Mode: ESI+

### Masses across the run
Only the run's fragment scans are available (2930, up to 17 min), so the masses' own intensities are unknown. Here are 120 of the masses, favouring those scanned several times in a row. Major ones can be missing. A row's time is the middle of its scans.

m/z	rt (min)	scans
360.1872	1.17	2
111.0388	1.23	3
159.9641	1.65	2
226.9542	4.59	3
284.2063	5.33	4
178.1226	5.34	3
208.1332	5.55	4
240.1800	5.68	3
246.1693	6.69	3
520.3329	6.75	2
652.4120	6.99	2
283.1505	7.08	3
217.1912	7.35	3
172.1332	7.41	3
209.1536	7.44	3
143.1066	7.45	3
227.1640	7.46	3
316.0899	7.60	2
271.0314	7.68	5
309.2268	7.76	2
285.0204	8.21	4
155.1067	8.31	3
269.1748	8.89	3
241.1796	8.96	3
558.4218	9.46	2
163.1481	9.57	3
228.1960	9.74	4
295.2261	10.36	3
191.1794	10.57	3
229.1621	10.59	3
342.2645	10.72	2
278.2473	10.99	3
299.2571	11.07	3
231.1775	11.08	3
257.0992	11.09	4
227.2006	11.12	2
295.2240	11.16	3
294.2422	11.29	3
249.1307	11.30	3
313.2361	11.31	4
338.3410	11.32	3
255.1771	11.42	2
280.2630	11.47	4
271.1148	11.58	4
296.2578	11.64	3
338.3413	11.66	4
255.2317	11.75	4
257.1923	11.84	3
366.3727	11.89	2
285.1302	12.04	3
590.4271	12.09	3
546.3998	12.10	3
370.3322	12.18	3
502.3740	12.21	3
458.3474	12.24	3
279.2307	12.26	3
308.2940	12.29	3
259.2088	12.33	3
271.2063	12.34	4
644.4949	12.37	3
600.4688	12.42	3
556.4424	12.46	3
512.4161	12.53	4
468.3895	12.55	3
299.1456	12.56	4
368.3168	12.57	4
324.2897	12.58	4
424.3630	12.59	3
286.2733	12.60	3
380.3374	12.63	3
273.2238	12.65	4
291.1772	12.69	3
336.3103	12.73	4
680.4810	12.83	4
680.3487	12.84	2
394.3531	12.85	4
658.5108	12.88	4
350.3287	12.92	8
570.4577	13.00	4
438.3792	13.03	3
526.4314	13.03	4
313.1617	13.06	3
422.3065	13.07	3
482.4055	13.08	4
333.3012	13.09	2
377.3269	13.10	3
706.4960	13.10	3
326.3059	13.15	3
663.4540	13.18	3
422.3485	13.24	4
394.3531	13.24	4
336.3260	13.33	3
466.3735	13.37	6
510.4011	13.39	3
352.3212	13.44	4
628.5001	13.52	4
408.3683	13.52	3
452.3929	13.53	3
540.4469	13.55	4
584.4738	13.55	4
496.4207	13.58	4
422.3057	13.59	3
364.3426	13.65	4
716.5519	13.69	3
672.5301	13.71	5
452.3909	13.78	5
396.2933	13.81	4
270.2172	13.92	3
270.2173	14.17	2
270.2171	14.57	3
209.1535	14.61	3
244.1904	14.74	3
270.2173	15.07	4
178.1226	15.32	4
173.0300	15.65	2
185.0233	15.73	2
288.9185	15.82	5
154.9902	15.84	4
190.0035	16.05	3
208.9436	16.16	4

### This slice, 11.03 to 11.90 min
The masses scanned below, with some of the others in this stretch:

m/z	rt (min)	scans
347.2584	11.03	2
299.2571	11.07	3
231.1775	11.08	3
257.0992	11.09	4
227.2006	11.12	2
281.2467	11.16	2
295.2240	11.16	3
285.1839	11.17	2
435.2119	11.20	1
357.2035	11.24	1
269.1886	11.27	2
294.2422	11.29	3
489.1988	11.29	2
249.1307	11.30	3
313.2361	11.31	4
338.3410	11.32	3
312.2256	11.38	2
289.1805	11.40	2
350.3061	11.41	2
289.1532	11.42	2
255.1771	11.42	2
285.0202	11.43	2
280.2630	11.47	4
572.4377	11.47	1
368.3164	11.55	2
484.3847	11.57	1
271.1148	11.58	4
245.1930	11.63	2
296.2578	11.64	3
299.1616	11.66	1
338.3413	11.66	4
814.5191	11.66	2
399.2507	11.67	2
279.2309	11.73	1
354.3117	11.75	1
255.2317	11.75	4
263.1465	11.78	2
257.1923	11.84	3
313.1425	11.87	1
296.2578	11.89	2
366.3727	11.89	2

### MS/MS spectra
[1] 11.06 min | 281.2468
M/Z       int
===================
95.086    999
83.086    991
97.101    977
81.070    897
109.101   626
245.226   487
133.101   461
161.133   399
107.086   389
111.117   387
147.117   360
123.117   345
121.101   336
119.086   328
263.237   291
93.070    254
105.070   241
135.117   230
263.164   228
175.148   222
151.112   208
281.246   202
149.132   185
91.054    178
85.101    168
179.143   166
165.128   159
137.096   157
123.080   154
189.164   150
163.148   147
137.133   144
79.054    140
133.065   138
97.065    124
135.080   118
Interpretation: Composition C18H33O2+; not identified further. Likely class: Fatty Acyls.
Peaks: 281.246 C18H33O2+ (precursor); 263.237 C18H31O+ (H2O lost); 245.226 C18H29+ (2 H2O lost); 179.143 C12H19O+; 165.128 C11H17O+; 163.148 C12H19+; 151.112 C10H15O+; 149.132 C11H17+; 147.117 C11H15+; 137.133 C10H17+; 137.096 C9H13O+; 135.117 C10H15+; 135.080 C9H11O+; 133.101 C10H13+; 123.117 C9H15+; 123.080 C8H11O+; 121.101 C9H13+; 119.086 C9H11+; 111.117 C8H15+; 109.101 C8H13+; 107.086 C8H11+; 105.070 C8H9+; 97.101 C7H13+; 97.065 C6H9O+; 95.086 C7H11+; 93.070 C7H9+; 91.054 C7H7+; 85.101 C6H13+; 83.086 C6H11+; 81.070 C6H9+; 79.054 C6H7+

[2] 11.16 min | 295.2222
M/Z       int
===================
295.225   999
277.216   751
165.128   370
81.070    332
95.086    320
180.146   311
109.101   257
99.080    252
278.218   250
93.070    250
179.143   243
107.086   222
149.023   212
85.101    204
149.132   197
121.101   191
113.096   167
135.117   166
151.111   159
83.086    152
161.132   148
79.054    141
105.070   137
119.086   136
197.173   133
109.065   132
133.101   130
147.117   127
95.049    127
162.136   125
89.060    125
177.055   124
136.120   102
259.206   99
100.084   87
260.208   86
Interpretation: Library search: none. No formula scored well. Fragments with one fitting formula: 161.132 C12H17+, 149.132 C11H17+, 147.117 C11H15+, 121.101 C9H13+, 119.086 C9H11+, 109.101 C8H13+, 107.086 C8H11+, 105.070 C8H9+, 95.086 C7H11+, 95.049 C6H7O+, 93.070 C7H9+, 89.060 C4H9O2+, 85.101 C6H13+, 83.086 C6H11+, 81.070 C6H9+, 79.054 C6H7+. Commonly read as 89.060 (polyethylene glycol unit), though other structures fit.

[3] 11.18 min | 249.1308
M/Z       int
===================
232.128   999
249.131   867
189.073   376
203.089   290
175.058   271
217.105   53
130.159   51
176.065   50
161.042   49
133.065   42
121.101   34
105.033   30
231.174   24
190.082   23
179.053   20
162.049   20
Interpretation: Ion formula probably C15H21OS+.
Peaks: 249.131 C15H21OS+ (precursor); 232.128 C15H20S+•; 217.105 C14H17S+ (CH4O lost); 203.089 C13H15S+ (C2H6O lost); 189.073 C12H13S+ (C3H8O lost); 175.058 C11H11S+ (C4H10O lost); 161.042 C10H9S+ (C5H12O lost); 133.065 C9H9O+

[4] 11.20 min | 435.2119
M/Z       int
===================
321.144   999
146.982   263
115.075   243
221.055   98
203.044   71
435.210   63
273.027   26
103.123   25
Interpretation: Likely formula C18H37O8P ([M+Na]+, ion C18H37NaO8P+). Likely class: Organic phosphoric acids and derivatives.
Structure candidates for C18H37O8P [M+Na]+, most likely first: bis(2-butoxyethyl) 2-(4-oxobutoxy)ethyl phosphate, CCCCOCCOP(=O)(OCCOCCCC)OCCOCCCC=O (0.11); CCCCOCCOP(=O)(OCCOCCCC)OCCOC(=O)CCC (in silico) (0.08); CCCCOCCOP(=O)(OCCOCCCC)OCCOC(=O)C(C)C (in silico) (0.03); something else (0.78)
Peaks: 435.210 C18H37NaO8P+ (precursor); 321.144 C12H27NaO6P+; 221.055 C6H15NaO5P+; 203.044 C6H13NaO4P+; 146.982 C2H5NaO4P+; 115.075 C6H11O2+

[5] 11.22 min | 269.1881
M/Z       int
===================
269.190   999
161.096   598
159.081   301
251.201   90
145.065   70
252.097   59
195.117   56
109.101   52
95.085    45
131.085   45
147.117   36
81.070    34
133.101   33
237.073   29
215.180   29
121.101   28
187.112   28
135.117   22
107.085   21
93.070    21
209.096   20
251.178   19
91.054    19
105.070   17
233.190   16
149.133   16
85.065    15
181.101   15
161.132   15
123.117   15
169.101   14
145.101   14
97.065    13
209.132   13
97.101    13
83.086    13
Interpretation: Ion formula probably C19H25O+.
Peaks: 269.190 C19H25O+ (precursor); 215.180 C16H23+ (C3H2O lost); 195.117 C15H15+ (C4H10O lost); 187.112 C13H15O+ (C6H10 lost); 161.096 C11H13O+; 159.081 C11H11O+; 147.117 C11H15+; 145.065 C10H9O+; 133.101 C10H13+; 131.085 C10H11+; 121.101 C9H13+; 109.101 C8H13+; 95.085 C7H11+; 81.070 C6H9+

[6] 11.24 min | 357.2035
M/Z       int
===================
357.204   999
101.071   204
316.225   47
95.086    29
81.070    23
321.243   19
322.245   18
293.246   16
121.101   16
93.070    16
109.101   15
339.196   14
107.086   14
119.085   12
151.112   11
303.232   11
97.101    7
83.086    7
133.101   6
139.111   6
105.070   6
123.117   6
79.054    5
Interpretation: Ion formula probably C20H30NaO4+. Another ion of the same compound would help confirm this.

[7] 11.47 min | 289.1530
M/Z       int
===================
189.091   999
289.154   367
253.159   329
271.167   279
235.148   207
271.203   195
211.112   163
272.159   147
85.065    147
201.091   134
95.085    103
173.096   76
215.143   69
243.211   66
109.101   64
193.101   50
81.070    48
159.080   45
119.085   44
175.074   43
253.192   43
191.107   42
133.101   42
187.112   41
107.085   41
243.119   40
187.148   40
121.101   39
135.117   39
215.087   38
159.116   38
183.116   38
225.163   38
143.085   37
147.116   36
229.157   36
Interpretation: Probably not a sample metabolite as such: calcium adduct ion, CaC10H28NO4Na+.

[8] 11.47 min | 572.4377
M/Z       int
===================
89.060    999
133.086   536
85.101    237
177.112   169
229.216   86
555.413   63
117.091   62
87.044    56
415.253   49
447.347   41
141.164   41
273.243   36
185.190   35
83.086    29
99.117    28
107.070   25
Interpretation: [M+NH4]+ of C28H58O10; a weak lead is CCCCCCCCCCOCCOCCOCCOCCOCCOCCOCCOCCOCCO or something close to it. Likely class: Organooxygen compounds.
Peaks: 555.413 C28H59O10+ (NH3 lost); 415.253 C18H39O10+; 229.216 C14H29O2+; 177.112 C8H17O4+; 141.164 C10H21+; 133.086 C6H13O3+; 117.091 C6H13O2+; 89.060 C4H9O2+; 87.044 C4H7O2+; 85.101 C6H13+

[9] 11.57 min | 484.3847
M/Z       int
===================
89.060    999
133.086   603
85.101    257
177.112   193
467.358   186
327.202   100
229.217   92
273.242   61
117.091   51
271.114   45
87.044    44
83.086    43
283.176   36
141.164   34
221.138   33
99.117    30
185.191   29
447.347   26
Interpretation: [M+NH4]+ of C24H50O8; a weak lead is CCCCCCCCCCOCCOCCOCCOCCOCCOCCOCCO or something close to it. Likely class: Organooxygen compounds.
Peaks: 467.358 C24H51O8+ (NH3 lost); 327.202 C14H31O8+; 229.217 C14H29O2+; 177.112 C8H17O4+; 133.086 C6H13O3+; 117.091 C6H13O2+; 89.060 C4H9O2+; 87.044 C4H7O2+; 85.101 C6H13+; 83.086 C6H11+

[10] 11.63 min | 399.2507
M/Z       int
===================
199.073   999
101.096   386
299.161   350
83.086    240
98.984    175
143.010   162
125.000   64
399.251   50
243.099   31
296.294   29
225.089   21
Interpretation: Neutral formula C18H39O7P ([M+H]+); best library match Tri(butoxyethyl)phosphate, SMILES CCCCOCCOP(=O)(OCCOCCCC)OCCOCCCC. (Organic phosphoric acids and derivatives).
Peaks: 399.251 C18H40O7P+ (precursor); 299.161 C12H28O6P+ from *OP(=O)(OCCOCCCC)OCCOCCCC; 243.099 C8H20O6P+; 225.089 C8H18O5P+; 199.073 C6H16O5P+; 143.010 C2H8O5P+; 125.000 C2H6O4P+; 101.096 C6H13O+ from *CCOCCCC; 98.984 H4O4P+; 83.086 C6H11+

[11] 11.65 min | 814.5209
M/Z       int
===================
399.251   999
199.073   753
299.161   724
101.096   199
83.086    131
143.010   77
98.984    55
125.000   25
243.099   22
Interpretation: Comes out with scan 10, and together they fit one molecule, C18H39O7P, as [M+H]+ there and [2M+NH4]+ here. [2M+NH4]+ of C18H39O7P, probably Tri(butoxyethyl)phosphate, CCCCOCCOP(=O)(OCCOCCCC)OCCOCCCC. Likely class: Organic phosphoric acids and derivatives. Another ion of the same compound would help confirm this.
Peaks: 299.161 C12H28O6P+ from *OP(=O)(OCCOCCCC)OCCOCCCC; 199.073 C6H16O5P+; 143.010 C2H8O5P+; 101.096 C6H13O+ from *CCOCCCC; 98.984 H4O4P+; 83.086 C6H11+

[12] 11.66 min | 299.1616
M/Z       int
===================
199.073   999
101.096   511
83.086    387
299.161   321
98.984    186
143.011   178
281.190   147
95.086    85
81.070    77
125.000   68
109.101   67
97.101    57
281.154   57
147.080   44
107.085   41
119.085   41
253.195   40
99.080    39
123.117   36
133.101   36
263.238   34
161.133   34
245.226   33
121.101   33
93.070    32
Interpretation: Likely Bis(2-butoxyethyl) hydrogen phosphate, CCCCOCCOP(=O)(O)OCCOCCCC or a close isomer (C12H27O6P, [M+H]+). Likely class: Organic phosphoric acids and derivatives.
Structure candidates for C12H27O6P [M+H]+, most likely first: Bis(2-butoxyethyl) hydrogen phosphate, CCCCOCCOP(=O)(O)OCCOCCCC (0.30); something else (0.70)
Peaks: 299.161 C12H28O6P+ (precursor); 199.073 C6H16O5P+; 147.080 C10H11O+; 143.011 C2H8O5P+; 125.000 C2H6O4P+; 119.085 C9H11+; 109.101 C8H13+; 107.085 C8H11+; 101.096 C6H13O+; 98.984 H4O4P+; 97.101 C7H13+; 95.086 C7H11+; 83.086 C6H11+; 81.070 C6H9+

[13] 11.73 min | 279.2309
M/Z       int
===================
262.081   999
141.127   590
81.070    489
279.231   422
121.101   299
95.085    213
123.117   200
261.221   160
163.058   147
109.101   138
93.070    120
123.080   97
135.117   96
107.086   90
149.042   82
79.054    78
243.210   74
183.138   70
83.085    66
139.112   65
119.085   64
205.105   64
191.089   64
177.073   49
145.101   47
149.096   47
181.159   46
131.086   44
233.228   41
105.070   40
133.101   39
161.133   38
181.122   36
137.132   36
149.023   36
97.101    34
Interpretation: Composition C18H31O2+; not identified further.
Peaks: 279.231 C18H31O2+ (precursor); 261.221 C18H29O+ (H2O lost); 243.210 C18H27+ (2 H2O lost); 183.138 C11H19O2+ (C7H12 lost); 181.159 C12H21O+ (C6H10O lost); 149.096 C10H13O+; 145.101 C11H13+; 141.127 C9H17O+; 139.112 C9H15O+; 135.117 C10H15+; 131.086 C10H11+; 123.117 C9H15+; 123.080 C8H11O+; 121.101 C9H13+; 119.085 C9H11+; 109.101 C8H13+; 107.086 C8H11+; 95.085 C7H11+; 93.070 C7H9+; 83.085 C6H11+; 81.070 C6H9+; 79.054 C6H7+

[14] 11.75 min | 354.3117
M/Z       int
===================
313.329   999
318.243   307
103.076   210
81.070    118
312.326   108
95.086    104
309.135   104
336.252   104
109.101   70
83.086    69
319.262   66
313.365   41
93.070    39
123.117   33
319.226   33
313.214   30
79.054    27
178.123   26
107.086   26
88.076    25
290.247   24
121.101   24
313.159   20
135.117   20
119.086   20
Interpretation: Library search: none. No formula scored well. Fragments with one fitting formula: 109.101 C8H13+, 103.076 C5H11O2+, 95.086 C7H11+, 83.086 C6H11+, 81.070 C6H9+.

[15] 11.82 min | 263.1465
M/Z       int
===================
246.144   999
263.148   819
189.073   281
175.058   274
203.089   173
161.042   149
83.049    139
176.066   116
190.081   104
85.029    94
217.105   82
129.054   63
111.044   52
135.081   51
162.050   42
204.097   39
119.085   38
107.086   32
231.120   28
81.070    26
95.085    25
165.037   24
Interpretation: Likely formula C16H22OS ([M+H]+, ion C16H23OS+).
Peaks: 263.148 C16H23OS+ (precursor); 246.144 C16H22S+•; 217.105 C14H17S+ (C2H6O lost); 203.089 C13H15S+ (C3H8O lost); 190.081 C12H14S+•; 189.073 C12H13S+ (C4H10O lost); 176.066 C11H12S+•; 175.058 C11H11S+ (C5H12O lost); 161.042 C10H9S+; 135.081 C9H11O+; 83.049 C5H7O+

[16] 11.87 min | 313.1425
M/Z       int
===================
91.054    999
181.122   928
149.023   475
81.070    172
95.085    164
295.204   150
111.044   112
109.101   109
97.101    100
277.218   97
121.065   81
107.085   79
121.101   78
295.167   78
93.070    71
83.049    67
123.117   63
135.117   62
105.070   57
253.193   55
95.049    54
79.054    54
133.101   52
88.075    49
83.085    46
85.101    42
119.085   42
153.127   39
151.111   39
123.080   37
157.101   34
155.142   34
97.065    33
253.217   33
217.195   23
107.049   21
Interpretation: Ion formula probably C19H21O4+.
Structure candidates for C19H20O4 [M+H]+, most likely first: Neopentyl glycol dibenzoate, CC(C)(COC(=O)c1ccccc1)COC(=O)c1ccccc1 (0.22); Benzyl butyl phthalate, CCCCOC(=O)c1ccccc1C(=O)OCc1ccccc1 (0.04); something else (0.74)
Peaks: 181.122 C11H17O2+; 149.023 C8H5O3+; 135.117 C10H15+; 133.101 C10H13+; 123.117 C9H15+; 121.101 C9H13+; 121.065 C8H9O+; 119.085 C9H11+; 111.044 C6H7O2+; 109.101 C8H13+; 107.085 C8H11+; 105.070 C8H9+; 97.101 C7H13+; 95.085 C7H11+; 95.049 C6H7O+; 93.070 C7H9+; 91.054 C7H7+; 85.101 C6H13+; 83.085 C6H11+; 83.049 C5H7O+; 81.070 C6H9+; 79.054 C6H7+

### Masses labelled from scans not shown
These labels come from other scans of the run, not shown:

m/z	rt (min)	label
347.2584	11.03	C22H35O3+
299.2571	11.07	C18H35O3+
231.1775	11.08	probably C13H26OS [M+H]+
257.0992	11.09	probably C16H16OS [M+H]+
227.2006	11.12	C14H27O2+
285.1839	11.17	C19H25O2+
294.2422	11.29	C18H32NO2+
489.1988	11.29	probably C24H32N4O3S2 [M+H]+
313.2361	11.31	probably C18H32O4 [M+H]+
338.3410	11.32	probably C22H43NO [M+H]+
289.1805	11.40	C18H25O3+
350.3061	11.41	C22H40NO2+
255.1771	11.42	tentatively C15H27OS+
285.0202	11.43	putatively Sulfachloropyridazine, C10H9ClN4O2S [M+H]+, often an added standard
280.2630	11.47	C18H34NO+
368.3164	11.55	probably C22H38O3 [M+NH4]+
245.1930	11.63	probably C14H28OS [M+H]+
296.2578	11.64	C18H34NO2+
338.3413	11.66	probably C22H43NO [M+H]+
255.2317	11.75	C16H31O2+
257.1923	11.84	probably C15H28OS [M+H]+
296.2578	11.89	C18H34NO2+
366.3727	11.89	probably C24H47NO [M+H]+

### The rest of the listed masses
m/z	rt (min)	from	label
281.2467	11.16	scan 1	C18H33O2+
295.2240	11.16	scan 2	unknown
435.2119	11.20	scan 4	probably C18H37O8P [M+Na]+
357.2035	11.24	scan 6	tentatively C20H30NaO4+
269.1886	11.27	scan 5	tentatively C19H25O+
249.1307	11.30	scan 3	tentatively C15H21OS+
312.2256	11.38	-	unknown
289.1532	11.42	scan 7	probably a calcium adduct ion
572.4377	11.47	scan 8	tentatively CCCCCCCCCCOCCOCCOCCOCCOCCOCCOCCOCCOCCO or an isomer, C28H58O10 [M+NH4]+, usually a lab contaminant
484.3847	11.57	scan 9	tentatively CCCCCCCCCCOCCOCCOCCOCCOCCOCCOCCO or an isomer, C24H50O8 [M+NH4]+, usually a lab contaminant
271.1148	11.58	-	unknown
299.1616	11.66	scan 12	likely Bis(2-butoxyethyl) hydrogen phosphate or an isomer, C12H27O6P [M+H]+, usually a lab contaminant
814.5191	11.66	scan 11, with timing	probably [2M+NH4]+ of the molecule that gives 399.2507 (putatively Tri(butoxyethyl)phosphate), usually a lab contaminant
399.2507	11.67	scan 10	putatively Tri(butoxyethyl)phosphate, C18H39O7P [M+H]+, usually a lab contaminant
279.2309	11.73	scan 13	C18H31O2+
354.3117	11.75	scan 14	unknown
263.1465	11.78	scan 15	probably C16H22OS [M+H]+
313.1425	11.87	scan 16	tentatively C19H21O4+

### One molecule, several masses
- At 11.67 min, 2 masses probably come from one molecule, putatively Tri(butoxyethyl)phosphate (C18H39O7P), usually a lab contaminant: 399.2507 [M+H]+ and 814.5191 [2M+NH4]+.